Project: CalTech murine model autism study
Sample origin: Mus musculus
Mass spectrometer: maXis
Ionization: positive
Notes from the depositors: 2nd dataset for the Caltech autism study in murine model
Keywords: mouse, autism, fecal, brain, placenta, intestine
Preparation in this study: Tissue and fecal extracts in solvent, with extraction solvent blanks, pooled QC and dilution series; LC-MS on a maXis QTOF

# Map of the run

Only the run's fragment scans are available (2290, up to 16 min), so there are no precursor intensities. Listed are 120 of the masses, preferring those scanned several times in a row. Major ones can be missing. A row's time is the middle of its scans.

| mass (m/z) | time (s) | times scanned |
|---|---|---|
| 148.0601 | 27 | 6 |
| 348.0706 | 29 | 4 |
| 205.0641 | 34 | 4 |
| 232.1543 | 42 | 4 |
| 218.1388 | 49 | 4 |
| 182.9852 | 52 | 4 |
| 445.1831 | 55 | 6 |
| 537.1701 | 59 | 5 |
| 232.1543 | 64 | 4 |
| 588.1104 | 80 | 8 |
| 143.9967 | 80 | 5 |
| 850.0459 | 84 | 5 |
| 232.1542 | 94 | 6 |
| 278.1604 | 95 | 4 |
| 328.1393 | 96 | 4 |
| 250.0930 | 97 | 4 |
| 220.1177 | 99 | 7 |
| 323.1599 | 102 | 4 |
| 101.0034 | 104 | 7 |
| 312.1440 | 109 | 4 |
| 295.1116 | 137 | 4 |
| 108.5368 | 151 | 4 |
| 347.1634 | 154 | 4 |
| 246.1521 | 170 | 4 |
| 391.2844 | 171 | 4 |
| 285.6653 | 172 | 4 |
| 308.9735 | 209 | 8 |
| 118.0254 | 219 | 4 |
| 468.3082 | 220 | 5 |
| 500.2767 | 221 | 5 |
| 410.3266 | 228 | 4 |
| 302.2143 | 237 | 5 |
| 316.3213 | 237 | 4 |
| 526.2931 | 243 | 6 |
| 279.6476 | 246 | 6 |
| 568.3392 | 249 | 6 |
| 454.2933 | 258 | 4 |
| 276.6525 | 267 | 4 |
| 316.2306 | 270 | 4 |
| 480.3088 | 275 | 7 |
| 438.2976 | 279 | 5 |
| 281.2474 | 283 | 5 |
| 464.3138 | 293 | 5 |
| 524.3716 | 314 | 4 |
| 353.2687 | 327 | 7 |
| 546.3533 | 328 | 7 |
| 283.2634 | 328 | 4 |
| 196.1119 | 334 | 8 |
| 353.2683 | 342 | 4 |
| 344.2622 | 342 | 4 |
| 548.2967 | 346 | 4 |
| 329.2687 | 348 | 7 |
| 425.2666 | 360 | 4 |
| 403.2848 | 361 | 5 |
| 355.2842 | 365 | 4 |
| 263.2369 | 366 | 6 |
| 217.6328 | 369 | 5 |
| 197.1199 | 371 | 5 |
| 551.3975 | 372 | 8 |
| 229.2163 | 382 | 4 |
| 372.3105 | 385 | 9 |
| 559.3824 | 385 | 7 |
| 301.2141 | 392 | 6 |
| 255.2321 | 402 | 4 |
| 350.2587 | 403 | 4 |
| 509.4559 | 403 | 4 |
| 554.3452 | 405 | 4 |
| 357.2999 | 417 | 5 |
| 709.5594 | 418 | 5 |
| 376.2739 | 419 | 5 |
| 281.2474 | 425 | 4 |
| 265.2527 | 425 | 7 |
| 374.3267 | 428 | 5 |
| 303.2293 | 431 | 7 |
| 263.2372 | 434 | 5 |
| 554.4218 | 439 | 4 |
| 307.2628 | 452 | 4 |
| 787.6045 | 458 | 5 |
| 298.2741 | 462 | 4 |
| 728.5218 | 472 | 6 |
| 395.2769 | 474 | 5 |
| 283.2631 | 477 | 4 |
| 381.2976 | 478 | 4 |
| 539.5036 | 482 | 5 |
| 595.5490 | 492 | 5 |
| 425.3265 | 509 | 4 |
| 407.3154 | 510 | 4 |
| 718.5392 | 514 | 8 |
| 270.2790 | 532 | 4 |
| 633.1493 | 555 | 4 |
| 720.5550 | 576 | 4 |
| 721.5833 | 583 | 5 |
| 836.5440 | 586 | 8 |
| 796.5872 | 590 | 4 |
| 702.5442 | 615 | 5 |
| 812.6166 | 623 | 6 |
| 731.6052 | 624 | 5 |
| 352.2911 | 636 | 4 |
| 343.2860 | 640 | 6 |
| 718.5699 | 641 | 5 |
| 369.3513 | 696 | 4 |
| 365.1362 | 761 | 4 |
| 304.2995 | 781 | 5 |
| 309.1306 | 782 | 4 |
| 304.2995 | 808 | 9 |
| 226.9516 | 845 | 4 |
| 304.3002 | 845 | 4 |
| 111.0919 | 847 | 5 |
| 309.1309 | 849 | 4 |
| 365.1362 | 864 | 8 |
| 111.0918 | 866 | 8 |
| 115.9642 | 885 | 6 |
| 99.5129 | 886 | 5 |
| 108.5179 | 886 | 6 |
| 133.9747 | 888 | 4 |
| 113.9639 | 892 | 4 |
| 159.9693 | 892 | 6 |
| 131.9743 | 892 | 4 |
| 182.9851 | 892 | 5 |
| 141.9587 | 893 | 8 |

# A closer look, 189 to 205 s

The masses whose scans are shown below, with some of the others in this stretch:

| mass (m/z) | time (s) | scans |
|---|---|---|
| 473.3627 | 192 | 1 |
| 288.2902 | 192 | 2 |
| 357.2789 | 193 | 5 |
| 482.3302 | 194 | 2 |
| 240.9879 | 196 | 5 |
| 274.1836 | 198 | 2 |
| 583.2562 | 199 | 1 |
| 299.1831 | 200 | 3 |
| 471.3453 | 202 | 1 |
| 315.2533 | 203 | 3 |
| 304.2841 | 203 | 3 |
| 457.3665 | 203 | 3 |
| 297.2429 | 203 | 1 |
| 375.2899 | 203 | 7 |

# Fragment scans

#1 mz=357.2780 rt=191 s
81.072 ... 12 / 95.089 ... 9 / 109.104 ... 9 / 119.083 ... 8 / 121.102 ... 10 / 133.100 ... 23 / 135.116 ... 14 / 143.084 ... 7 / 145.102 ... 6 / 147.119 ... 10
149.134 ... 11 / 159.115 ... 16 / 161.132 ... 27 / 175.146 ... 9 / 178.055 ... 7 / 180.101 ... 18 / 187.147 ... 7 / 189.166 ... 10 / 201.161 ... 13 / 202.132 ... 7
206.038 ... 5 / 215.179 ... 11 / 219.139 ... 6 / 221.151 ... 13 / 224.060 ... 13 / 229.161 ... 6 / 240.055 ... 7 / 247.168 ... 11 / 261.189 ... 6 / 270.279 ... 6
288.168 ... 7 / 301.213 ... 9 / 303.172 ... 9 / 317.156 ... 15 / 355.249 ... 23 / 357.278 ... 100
Ion formula probably C24H37O2+.

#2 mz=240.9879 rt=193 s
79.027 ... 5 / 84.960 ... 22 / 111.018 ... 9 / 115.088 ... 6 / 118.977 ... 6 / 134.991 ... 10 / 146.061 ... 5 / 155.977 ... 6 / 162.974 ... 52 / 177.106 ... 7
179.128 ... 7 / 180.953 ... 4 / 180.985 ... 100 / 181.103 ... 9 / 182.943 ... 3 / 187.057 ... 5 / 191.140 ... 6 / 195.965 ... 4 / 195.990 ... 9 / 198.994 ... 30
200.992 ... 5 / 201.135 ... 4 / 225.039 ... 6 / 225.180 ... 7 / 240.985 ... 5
Likely inorganic or metal-containing ion. (p = 0.80)

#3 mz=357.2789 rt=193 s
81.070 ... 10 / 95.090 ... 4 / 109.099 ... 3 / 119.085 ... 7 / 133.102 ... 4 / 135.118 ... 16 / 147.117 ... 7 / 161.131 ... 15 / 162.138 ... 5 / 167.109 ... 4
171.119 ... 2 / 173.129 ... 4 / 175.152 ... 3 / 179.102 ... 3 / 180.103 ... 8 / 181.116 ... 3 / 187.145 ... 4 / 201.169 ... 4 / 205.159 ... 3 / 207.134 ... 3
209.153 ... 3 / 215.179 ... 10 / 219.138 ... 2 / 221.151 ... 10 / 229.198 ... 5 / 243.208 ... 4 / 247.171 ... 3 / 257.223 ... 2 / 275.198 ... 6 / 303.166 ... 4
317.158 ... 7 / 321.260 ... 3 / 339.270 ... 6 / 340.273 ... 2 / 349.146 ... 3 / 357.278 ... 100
Ion formula C24H37O2+; adduct and structure open.

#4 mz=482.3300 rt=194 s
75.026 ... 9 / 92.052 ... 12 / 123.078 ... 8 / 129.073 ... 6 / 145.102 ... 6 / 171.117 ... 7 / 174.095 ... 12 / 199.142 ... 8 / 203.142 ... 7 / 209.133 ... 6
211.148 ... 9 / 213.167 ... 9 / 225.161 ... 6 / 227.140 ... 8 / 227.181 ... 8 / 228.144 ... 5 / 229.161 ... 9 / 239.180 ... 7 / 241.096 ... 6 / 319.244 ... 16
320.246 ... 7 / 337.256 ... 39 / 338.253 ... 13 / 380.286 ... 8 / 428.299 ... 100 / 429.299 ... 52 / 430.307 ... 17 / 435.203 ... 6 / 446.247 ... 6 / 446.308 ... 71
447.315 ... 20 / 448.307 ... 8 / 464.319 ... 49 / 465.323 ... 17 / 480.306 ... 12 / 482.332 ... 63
Tentatively CSCCNC(=O)CCC(C)C1CCC2C3C(O)CC4CC(O)CCC4(C)C3CC(O)C12C or a related isomer (C27H47NO4S, [M+H]+). (p = 0.52). Class: Steroids and steroid derivatives.
Peaks: 75.026 C3H7S+; 92.052 C3H10NS+; 129.073 C7H13S+; 145.102 C11H13+; 171.117 C13H15+; 174.095 C8H16NOS+; 209.133 C16H17+; 211.148 C16H19+; 213.167 C13H25S+; 239.180 C18H23+; 337.256 C21H37OS+; 428.299 C27H42NOS+; 446.308 C27H44NO2S+; 447.315 C27H45NO2S+•; 464.319 C27H46NO3S+; 482.332 C27H48NO4S+ precursor
Candidates for C27H47NO4S [M+H]+, with the chance of each: CSCCNC(=O)CCC(C)C1CCC2C3C(O)CC4CC(O)CCC4(C)C3CC(O)C12C (41%); CSCCNC(=O)CCC(C)C1CCC2C3C(O)C(O)C4CC(O)CCC4(C)C3CCC12C (12%); not listed (47%)

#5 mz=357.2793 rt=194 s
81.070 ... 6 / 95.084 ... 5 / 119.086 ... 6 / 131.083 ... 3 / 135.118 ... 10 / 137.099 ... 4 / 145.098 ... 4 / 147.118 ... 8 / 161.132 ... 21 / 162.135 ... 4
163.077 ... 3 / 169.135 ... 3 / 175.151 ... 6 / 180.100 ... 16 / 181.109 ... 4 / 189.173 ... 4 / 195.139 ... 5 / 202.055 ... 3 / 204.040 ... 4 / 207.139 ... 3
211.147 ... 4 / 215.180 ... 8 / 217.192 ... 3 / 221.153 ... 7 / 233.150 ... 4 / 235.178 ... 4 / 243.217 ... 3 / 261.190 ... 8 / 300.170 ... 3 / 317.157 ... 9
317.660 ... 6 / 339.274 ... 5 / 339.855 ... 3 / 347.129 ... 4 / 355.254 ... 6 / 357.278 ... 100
Ion formula probably C24H37O2+.

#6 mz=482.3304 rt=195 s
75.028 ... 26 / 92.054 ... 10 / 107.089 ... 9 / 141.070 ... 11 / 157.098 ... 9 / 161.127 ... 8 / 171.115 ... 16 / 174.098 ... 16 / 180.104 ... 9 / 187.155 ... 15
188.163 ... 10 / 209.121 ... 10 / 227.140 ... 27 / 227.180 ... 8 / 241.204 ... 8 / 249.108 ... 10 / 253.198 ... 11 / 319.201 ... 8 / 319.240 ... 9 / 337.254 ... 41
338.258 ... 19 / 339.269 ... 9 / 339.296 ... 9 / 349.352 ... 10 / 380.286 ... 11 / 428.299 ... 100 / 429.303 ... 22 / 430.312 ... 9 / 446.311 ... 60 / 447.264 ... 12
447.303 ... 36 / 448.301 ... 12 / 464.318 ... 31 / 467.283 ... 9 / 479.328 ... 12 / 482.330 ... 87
Tentatively CSCCNC(=O)CCC(C)C1CCC2C3C(O)CC4CC(O)CCC4(C)C3CC(O)C12C or a related isomer (C27H47NO4S, [M+H]+). (p = 0.52). Class: Steroids and steroid derivatives. This scan alone may not settle the call.
Peaks: 92.054 C3H10NS+; 141.070 C11H9+; 209.121 C9H21O3S+; 227.180 C17H23+; 253.198 C16H29S+; 337.254 C24H33O+; 339.269 C24H35O+; 428.299 C27H42NOS+; 446.311 C27H44NO2S+; 448.301 C27H44O3S+•; 464.318 C27H46NO3S+; 482.330 C27H48NO4S+ precursor
Candidates for C27H47NO4S [M+H]+, with the chance of each: CSCCNC(=O)CCC(C)C1CCC2C3C(O)CC4CC(O)CCC4(C)C3CC(O)C12C (37%); CSCCNC(=O)CCC(C)C1CCC2C3C(O)C(O)C4CC(O)CCC4(C)C3CCC12C (11%); not listed (52%)

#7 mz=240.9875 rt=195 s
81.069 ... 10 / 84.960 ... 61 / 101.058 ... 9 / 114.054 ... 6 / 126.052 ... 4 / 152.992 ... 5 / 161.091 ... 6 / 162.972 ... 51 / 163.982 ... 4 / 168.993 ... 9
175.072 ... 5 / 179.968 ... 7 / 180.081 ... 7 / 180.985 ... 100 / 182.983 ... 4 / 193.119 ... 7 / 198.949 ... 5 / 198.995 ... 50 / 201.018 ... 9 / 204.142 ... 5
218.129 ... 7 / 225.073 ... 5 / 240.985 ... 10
Likely inorganic or metal-containing ion. (p = 0.80)

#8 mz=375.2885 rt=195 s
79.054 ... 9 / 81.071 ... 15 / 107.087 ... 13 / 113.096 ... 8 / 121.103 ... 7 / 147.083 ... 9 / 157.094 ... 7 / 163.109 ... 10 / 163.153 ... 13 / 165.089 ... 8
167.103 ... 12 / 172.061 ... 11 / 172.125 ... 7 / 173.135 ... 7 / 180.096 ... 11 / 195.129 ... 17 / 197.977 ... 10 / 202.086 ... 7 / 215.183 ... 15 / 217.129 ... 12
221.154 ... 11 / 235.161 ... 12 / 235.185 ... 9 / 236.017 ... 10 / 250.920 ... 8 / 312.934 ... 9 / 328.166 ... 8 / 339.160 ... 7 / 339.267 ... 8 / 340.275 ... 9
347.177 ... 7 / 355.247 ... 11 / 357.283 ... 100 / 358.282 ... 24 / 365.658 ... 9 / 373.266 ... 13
Ion formula probably C24H39O3+. Much of the strong signal is not assigned to this ion.

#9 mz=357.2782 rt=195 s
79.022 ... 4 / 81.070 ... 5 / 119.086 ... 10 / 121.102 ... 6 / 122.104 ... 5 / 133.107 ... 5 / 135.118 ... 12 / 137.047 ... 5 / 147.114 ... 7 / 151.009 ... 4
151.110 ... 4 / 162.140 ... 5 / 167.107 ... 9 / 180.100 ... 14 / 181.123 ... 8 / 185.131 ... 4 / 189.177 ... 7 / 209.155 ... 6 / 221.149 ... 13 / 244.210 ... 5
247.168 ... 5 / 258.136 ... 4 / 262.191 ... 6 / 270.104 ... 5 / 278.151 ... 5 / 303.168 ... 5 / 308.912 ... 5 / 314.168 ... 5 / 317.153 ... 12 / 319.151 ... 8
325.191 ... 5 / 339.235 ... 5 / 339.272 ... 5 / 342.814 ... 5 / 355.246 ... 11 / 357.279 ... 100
Ion formula probably C24H37O2+.

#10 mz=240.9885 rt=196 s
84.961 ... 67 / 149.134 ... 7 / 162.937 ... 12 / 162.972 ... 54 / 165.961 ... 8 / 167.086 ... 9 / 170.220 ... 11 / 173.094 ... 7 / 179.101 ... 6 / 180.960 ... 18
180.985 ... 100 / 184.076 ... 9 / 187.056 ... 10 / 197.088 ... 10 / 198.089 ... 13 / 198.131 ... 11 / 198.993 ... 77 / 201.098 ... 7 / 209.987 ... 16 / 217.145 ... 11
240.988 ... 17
Likely inorganic or metal-containing ion. (p = 0.80)

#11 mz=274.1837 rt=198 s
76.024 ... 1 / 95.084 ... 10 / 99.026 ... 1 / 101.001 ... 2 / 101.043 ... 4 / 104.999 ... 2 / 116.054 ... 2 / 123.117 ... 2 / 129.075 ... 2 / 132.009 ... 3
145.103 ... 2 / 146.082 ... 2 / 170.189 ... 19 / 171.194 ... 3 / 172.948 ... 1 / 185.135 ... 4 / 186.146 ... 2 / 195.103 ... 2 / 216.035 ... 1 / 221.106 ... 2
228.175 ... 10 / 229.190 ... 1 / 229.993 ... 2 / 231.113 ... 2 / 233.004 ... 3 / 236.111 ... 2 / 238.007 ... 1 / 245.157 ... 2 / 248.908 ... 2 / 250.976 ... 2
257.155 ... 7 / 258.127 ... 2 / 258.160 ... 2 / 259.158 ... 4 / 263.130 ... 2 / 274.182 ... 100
Low-mass fragments fit 123.117 C9H15+.

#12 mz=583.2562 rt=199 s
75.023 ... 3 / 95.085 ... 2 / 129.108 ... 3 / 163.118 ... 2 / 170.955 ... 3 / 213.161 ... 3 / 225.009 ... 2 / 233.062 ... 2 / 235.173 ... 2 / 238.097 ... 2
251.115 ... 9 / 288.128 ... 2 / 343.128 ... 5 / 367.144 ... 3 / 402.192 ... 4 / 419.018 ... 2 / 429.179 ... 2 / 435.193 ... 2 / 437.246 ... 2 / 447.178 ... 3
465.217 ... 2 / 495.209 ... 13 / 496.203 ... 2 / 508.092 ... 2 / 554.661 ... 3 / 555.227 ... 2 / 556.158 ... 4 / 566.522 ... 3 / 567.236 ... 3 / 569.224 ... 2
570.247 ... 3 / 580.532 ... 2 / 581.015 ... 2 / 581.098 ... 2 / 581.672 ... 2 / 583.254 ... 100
Ion formula probably C33H35N4O6+. This scan alone may not settle the call.

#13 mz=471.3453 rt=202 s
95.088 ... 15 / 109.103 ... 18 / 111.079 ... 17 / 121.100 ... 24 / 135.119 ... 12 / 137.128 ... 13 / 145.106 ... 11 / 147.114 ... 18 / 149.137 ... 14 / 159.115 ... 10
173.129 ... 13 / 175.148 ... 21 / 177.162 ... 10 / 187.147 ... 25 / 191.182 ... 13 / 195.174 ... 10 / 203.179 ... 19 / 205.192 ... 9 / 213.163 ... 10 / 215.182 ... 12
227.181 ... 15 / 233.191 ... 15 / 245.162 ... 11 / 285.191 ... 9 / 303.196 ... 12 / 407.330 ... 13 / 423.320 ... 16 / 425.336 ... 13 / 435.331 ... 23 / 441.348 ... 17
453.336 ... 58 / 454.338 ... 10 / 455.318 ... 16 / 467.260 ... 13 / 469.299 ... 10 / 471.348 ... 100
Ion formula probably C30H47O4+.

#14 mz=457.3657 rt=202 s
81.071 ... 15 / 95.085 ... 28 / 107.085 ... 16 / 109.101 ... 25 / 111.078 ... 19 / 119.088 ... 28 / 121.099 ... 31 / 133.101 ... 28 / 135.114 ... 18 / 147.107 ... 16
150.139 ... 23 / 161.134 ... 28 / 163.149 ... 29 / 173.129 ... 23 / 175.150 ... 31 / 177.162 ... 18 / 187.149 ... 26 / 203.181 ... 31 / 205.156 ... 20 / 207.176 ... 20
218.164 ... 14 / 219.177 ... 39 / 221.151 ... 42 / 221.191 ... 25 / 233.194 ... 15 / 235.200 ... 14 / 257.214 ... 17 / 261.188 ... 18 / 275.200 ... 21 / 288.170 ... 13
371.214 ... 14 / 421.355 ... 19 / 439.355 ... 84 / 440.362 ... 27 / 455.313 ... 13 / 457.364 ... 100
Mass differences fit H2O to 439.355. Low-mass fragments fit 173.129 C8H17N2O2+, 163.149 C12H19+, 133.101 C10H13+, 109.101 C8H13+, 107.085 C8H11+.

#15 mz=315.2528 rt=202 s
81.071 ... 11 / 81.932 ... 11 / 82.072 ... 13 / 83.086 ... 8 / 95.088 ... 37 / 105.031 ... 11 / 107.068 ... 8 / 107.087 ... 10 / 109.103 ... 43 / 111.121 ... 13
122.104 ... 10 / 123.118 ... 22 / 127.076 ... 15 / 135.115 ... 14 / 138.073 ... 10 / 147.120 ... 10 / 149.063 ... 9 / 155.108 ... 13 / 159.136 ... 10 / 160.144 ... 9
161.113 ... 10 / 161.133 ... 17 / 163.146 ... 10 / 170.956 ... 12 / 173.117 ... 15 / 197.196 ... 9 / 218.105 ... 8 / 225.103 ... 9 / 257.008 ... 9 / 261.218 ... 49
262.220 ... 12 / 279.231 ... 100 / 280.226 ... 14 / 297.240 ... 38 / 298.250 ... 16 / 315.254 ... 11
Ion formula C18H35O4+; adduct and structure open.

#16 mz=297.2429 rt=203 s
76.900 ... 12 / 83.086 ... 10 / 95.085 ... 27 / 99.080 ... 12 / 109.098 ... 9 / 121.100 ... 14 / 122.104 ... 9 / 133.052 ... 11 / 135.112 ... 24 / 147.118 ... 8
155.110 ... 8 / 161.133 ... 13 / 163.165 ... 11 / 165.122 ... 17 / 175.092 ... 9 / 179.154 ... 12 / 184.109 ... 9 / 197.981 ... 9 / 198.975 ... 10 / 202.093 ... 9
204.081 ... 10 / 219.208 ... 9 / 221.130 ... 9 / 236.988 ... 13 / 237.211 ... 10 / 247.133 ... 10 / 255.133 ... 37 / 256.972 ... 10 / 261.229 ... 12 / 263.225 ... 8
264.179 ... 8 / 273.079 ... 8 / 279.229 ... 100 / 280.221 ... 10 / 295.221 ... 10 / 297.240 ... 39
Ion formula C18H33O3+; adduct and structure open.

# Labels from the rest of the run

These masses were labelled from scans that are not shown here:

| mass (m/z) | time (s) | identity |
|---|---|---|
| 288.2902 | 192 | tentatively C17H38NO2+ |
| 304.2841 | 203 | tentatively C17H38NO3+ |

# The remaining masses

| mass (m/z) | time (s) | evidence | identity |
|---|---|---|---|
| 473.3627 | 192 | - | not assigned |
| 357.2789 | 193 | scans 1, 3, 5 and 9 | tentatively C24H37O2+ |
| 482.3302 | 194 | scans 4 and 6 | tentatively CSCCNC(=O)CCC(C)C1CCC2C3C(O)CC4CC(O)CCC4(C)C3CC(O)C12C or an isomer, C27H47NO4S [M+H]+ |
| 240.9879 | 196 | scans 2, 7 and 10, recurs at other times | probably an inorganic or metal-containing ion (perhaps background, or a peak's tail) |
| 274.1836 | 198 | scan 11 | not assigned |
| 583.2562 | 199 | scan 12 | tentatively C33H35N4O6+ |
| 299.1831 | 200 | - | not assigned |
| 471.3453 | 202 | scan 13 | tentatively C30H47O4+ |
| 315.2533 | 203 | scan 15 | probably C18H35O4+ |
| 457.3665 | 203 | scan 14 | not assigned |
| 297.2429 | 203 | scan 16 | probably C18H33O3+ |
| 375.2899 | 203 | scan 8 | tentatively C24H39O3+ (the spectrum may be mixed) |